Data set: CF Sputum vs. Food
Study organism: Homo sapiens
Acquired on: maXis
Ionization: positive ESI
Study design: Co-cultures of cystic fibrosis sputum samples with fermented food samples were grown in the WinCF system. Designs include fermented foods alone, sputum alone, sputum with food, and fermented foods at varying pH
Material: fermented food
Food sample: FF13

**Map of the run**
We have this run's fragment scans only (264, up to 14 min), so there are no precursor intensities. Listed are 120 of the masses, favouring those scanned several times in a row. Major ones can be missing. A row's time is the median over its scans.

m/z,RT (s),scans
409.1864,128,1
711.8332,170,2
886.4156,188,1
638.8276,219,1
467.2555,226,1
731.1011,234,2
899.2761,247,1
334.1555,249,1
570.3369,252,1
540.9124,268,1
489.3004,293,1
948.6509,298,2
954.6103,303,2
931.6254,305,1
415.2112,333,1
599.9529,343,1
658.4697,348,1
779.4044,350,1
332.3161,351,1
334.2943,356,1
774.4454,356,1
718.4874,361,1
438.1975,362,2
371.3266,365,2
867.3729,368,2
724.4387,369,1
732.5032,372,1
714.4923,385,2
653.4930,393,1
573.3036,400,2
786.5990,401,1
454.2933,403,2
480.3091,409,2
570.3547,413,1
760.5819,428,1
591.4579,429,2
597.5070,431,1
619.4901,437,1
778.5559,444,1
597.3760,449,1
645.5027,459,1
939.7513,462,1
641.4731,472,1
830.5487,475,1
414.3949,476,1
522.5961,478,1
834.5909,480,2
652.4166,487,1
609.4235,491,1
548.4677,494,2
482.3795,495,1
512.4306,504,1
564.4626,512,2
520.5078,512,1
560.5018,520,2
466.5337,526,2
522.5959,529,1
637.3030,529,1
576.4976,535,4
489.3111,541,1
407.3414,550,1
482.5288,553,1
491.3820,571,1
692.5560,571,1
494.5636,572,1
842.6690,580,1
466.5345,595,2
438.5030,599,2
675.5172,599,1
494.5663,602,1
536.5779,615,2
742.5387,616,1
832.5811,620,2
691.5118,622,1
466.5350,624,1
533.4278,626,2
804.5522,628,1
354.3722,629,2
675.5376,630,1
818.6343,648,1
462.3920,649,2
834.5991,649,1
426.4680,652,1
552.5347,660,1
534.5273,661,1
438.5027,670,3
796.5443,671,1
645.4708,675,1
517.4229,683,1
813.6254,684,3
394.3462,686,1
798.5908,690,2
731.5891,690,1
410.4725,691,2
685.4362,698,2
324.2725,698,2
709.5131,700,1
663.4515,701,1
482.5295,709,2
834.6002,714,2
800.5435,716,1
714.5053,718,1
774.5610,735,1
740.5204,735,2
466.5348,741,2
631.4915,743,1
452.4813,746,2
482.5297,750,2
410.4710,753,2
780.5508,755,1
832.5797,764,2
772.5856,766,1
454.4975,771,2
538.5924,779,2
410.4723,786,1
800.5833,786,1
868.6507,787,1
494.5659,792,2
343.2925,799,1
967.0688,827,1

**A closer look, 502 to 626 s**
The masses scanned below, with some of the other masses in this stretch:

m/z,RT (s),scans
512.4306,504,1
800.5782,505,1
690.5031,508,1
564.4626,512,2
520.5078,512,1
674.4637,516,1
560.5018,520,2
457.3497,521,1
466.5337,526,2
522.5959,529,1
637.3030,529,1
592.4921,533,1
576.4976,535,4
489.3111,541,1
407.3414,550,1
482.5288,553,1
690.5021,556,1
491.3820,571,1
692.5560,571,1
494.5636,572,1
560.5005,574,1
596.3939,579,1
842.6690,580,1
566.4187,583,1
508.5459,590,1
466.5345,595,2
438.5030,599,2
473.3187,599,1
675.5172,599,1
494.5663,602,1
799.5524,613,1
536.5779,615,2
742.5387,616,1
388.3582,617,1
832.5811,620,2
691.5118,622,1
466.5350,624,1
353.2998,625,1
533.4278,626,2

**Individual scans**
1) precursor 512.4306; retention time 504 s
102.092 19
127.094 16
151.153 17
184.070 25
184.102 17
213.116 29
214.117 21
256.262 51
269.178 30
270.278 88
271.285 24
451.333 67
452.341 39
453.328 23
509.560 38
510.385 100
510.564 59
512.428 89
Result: Low-mass fragments fit 102.092 C5H12NO+.

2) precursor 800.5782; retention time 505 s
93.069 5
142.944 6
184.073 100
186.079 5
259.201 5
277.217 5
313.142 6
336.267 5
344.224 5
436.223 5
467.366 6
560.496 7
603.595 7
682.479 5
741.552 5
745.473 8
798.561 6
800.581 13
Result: A weak lead: PC 36:3;O, C44H82NO9P, [M+H]+. (p = 0.65).
Peak assignments: m/z 800.581 C44H83NO9P+ (precursor) | m/z 682.479 C38H69NO7P+ | m/z 467.366 C28H52O3P+ | m/z 344.224 C21H30NO3+ | m/z 336.267 C17H39NO3P+ | m/z 313.142 C12H26O7P+ | m/z 277.217 C18H29O2+ | m/z 93.069 C7H9+

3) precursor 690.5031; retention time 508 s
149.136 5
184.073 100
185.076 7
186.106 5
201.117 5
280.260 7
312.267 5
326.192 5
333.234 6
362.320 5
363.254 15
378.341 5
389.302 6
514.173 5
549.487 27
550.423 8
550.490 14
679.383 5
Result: Best ion formula, uncertain: C37H73NO8P+. This scan alone may not settle the call. (p = 0.84).
Peak assignments: m/z 550.423 C29H61NO6P+ | m/z 549.487 C35H65O4+ | m/z 363.254 C22H35O4+

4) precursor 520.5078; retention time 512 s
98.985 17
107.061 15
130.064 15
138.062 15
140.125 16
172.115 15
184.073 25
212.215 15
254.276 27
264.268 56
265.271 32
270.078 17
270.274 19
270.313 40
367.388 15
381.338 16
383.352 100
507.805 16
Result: ceramide; Cer 18:1;O2/16:0; C34H67NO3; [M+H-H2O]+. Double-bond positions are not determined.
Peak assignments: m/z 264.268 C18H34N+

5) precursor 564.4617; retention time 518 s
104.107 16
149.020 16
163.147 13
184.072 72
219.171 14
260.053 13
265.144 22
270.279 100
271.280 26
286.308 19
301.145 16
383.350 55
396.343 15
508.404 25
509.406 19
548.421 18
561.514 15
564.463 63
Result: Low-mass fragments fit 104.107 C5H14NO+. Commonly read as 104.107 (choline), though other structures fit.

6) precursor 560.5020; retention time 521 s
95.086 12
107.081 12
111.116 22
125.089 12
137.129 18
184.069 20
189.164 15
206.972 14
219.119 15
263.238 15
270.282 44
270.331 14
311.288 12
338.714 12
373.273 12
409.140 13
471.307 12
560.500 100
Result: Low-mass fragments fit 111.116 C8H15+, 107.081 C3H11N2O2+, 95.086 C7H11+.

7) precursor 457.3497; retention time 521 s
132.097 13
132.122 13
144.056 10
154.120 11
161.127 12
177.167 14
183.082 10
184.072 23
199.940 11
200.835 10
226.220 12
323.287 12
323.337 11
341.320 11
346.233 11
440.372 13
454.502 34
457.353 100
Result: Low-mass fragments fit 144.056 C8H6N3+.

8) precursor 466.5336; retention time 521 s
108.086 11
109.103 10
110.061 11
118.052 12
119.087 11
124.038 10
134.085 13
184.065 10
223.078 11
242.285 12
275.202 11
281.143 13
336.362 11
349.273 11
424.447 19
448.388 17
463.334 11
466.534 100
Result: Best ion formula, uncertain: C32H68N+. Some main peaks are unassigned, so the spectrum may be mixed.

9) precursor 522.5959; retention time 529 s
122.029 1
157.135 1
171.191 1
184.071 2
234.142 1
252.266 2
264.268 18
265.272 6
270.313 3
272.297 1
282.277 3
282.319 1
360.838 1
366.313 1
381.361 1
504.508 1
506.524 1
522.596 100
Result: Best ion formula, uncertain: C36H76N+. This scan alone may not settle the call.

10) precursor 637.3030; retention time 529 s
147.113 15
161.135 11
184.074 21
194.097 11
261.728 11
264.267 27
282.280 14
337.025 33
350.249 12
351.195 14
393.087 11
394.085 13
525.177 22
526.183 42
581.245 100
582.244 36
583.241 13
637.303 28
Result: No confident match or formula.

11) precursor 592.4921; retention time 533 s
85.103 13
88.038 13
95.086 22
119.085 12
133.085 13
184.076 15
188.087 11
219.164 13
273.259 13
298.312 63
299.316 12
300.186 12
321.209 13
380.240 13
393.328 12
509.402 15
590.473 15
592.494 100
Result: Best ion formula, uncertain: C36H66NO5+. This scan alone may not settle the call.

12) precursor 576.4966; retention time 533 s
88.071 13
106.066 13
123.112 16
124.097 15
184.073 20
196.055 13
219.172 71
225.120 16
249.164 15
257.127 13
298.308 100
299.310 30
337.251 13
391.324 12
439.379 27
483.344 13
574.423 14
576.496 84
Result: Best ion formula, uncertain: C36H66NO4+. This scan alone may not settle the call.

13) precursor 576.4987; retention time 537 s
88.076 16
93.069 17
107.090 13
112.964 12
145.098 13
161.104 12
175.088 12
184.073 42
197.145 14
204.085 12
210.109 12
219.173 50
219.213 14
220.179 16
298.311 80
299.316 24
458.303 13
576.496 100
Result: Low-mass fragments fit 93.069 C7H9+, 88.076 C4H10NO+.

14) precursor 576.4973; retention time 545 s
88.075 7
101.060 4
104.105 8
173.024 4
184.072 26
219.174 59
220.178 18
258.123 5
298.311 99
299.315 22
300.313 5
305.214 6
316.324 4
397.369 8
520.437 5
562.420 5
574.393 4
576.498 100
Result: Best ion formula, uncertain: C36H66NO4+. This scan alone may not settle the call. (p = 0.89).
Peak assignments: m/z 576.498 C36H66NO4+ (precursor) | m/z 520.437 C32H58NO4+ (loss of C4H8) | m/z 397.369 C25H49O3+ | m/z 298.311 C19H40NO+ | m/z 219.174 C15H23O+ | m/z 88.075 C4H10NO+

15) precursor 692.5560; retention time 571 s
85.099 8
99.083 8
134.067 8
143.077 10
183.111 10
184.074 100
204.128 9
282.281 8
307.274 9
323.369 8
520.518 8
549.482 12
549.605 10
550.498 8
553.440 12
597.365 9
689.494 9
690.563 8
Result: Lipid: PC O-30:0 (C38H78NO7P, [M+H]+).
Peak assignments: m/z 550.498 C31H69NO4P+ | m/z 323.369 C23H47+ | m/z 282.281 C18H36NO+

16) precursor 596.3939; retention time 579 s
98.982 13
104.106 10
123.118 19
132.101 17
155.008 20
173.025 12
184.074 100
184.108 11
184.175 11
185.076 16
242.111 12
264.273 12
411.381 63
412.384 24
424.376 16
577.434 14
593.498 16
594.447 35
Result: Best ion formula, uncertain: C29H59NO9P+. This scan alone may not settle the call.

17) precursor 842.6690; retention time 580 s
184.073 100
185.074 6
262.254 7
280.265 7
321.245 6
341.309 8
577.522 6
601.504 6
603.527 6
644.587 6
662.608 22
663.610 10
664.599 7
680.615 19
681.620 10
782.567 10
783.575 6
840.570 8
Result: Mass differences fit C6H10O5 to 680.615, C6H12O6 to 662.608.

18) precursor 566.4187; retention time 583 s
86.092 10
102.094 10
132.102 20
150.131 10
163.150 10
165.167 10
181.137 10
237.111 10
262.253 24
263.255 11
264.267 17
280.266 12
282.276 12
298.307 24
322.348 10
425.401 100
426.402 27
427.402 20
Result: [M+H]+ of LPE 24:0, C29H60NO7P (rule-based lipid annotation).
Peak assignments: m/z 425.401 C27H53O3+ | m/z 322.348 C22H44N+ | m/z 262.253 C18H32N+ | m/z 132.102 C6H14NO2+

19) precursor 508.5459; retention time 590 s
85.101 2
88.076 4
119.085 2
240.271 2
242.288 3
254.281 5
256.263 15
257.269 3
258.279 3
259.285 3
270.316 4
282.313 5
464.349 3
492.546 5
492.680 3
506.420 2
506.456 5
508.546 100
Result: Best ion formula, uncertain: C34H70NO+.

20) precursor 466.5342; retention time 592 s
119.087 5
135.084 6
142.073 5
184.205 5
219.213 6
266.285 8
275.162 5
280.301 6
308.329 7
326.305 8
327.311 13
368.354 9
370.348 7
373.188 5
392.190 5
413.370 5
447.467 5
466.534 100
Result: Best ion formula, uncertain: C32H68N+. This scan alone may not settle the call.

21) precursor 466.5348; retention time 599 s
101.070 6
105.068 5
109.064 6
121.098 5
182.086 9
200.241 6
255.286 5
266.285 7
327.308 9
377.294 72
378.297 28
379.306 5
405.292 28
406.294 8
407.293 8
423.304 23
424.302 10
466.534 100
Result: Best ion formula, uncertain: C32H68N+. Some main peaks are unassigned, so the spectrum may be mixed.

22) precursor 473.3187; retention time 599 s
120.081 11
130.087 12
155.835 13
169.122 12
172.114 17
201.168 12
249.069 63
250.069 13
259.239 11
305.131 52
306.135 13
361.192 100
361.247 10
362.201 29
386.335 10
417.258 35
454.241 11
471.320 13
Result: Mass differences fit C4H8 to 417.258. Low-mass fragments fit 120.081 C8H10N+.

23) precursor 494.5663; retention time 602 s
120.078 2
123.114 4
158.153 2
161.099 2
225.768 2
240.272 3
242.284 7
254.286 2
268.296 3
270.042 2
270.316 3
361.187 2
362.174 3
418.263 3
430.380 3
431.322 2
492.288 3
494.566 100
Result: Best ion formula, uncertain: C34H72N+.

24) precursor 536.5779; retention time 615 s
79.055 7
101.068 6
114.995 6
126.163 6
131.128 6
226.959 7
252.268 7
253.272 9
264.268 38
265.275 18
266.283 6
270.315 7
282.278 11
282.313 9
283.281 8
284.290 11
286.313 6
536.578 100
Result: Best ion formula, uncertain: C36H74NO+. This scan alone may not settle the call.

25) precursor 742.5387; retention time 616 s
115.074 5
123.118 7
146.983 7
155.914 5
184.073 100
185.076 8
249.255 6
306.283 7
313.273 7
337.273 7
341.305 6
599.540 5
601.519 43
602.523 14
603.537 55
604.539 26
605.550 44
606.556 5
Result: Mass differences fit C2H8NO4P to 601.519. Low-mass fragments fit 123.118 C9H15+.

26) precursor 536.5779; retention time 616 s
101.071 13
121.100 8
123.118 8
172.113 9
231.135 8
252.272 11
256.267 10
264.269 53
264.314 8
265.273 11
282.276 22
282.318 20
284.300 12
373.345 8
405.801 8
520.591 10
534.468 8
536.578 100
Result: Best ion formula, uncertain: C36H74NO+. This scan alone may not settle the call.

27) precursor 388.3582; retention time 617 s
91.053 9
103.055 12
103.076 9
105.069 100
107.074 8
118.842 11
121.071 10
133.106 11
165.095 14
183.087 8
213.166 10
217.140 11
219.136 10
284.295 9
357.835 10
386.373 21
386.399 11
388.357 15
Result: Best ion formula, uncertain: C26H46NO+. (p = 0.63).
Peak assignments: m/z 388.357 C26H46NO+ (precursor) | m/z 284.295 C18H38NO+ | m/z 105.069 C8H9+ | m/z 103.055 C8H7+

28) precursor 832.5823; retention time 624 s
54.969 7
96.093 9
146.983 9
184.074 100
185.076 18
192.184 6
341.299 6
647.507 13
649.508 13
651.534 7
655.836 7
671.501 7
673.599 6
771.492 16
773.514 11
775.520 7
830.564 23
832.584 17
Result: Probably PC 40:7, C48H82NO8P, as [M+H]+. (p = 0.75).
Peak assignments: m/z 832.584 C48H83NO8P+ (precursor) | m/z 773.514 C45H74O8P+ (loss of C3H9N) | m/z 671.501 C38H72O7P+ | m/z 146.983 C4H4O4P+

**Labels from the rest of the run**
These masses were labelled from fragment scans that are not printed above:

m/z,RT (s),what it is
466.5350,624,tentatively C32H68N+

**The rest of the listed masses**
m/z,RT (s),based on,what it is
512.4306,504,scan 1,unlabelled
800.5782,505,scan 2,"tentatively PC 36:3;O, C44H82NO9P [M+H]+"
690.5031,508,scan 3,tentatively C37H73NO8P+
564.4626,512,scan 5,unlabelled
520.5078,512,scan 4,"Cer 18:1;O2/16:0, C34H67NO3 [M+H-H2O]+"
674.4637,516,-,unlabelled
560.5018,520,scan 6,unlabelled
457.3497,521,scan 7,unlabelled
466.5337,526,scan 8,tentatively C32H68N+ (the spectrum may be mixed)
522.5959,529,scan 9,tentatively C36H76N+
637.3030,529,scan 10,unlabelled
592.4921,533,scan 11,tentatively C36H66NO5+
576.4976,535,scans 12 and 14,tentatively C36H66NO4+
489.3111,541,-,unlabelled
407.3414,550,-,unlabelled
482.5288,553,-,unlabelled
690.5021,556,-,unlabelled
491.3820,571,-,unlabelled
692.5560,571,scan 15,"PC O-30:0, C38H78NO7P [M+H]+"
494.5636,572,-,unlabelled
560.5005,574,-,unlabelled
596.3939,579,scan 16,tentatively C29H59NO9P+
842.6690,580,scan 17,unlabelled
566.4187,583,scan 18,"LPE 24:0, C29H60NO7P [M+H]+"
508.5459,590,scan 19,tentatively C34H70NO+
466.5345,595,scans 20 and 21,tentatively C32H68N+
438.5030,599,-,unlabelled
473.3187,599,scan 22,unlabelled
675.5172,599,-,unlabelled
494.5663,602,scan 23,tentatively C34H72N+
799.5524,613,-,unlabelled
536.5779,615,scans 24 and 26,tentatively C36H74NO+
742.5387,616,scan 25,unlabelled
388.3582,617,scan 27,tentatively C26H46NO+
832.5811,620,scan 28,"likely PC 40:7, C48H82NO8P [M+H]+"
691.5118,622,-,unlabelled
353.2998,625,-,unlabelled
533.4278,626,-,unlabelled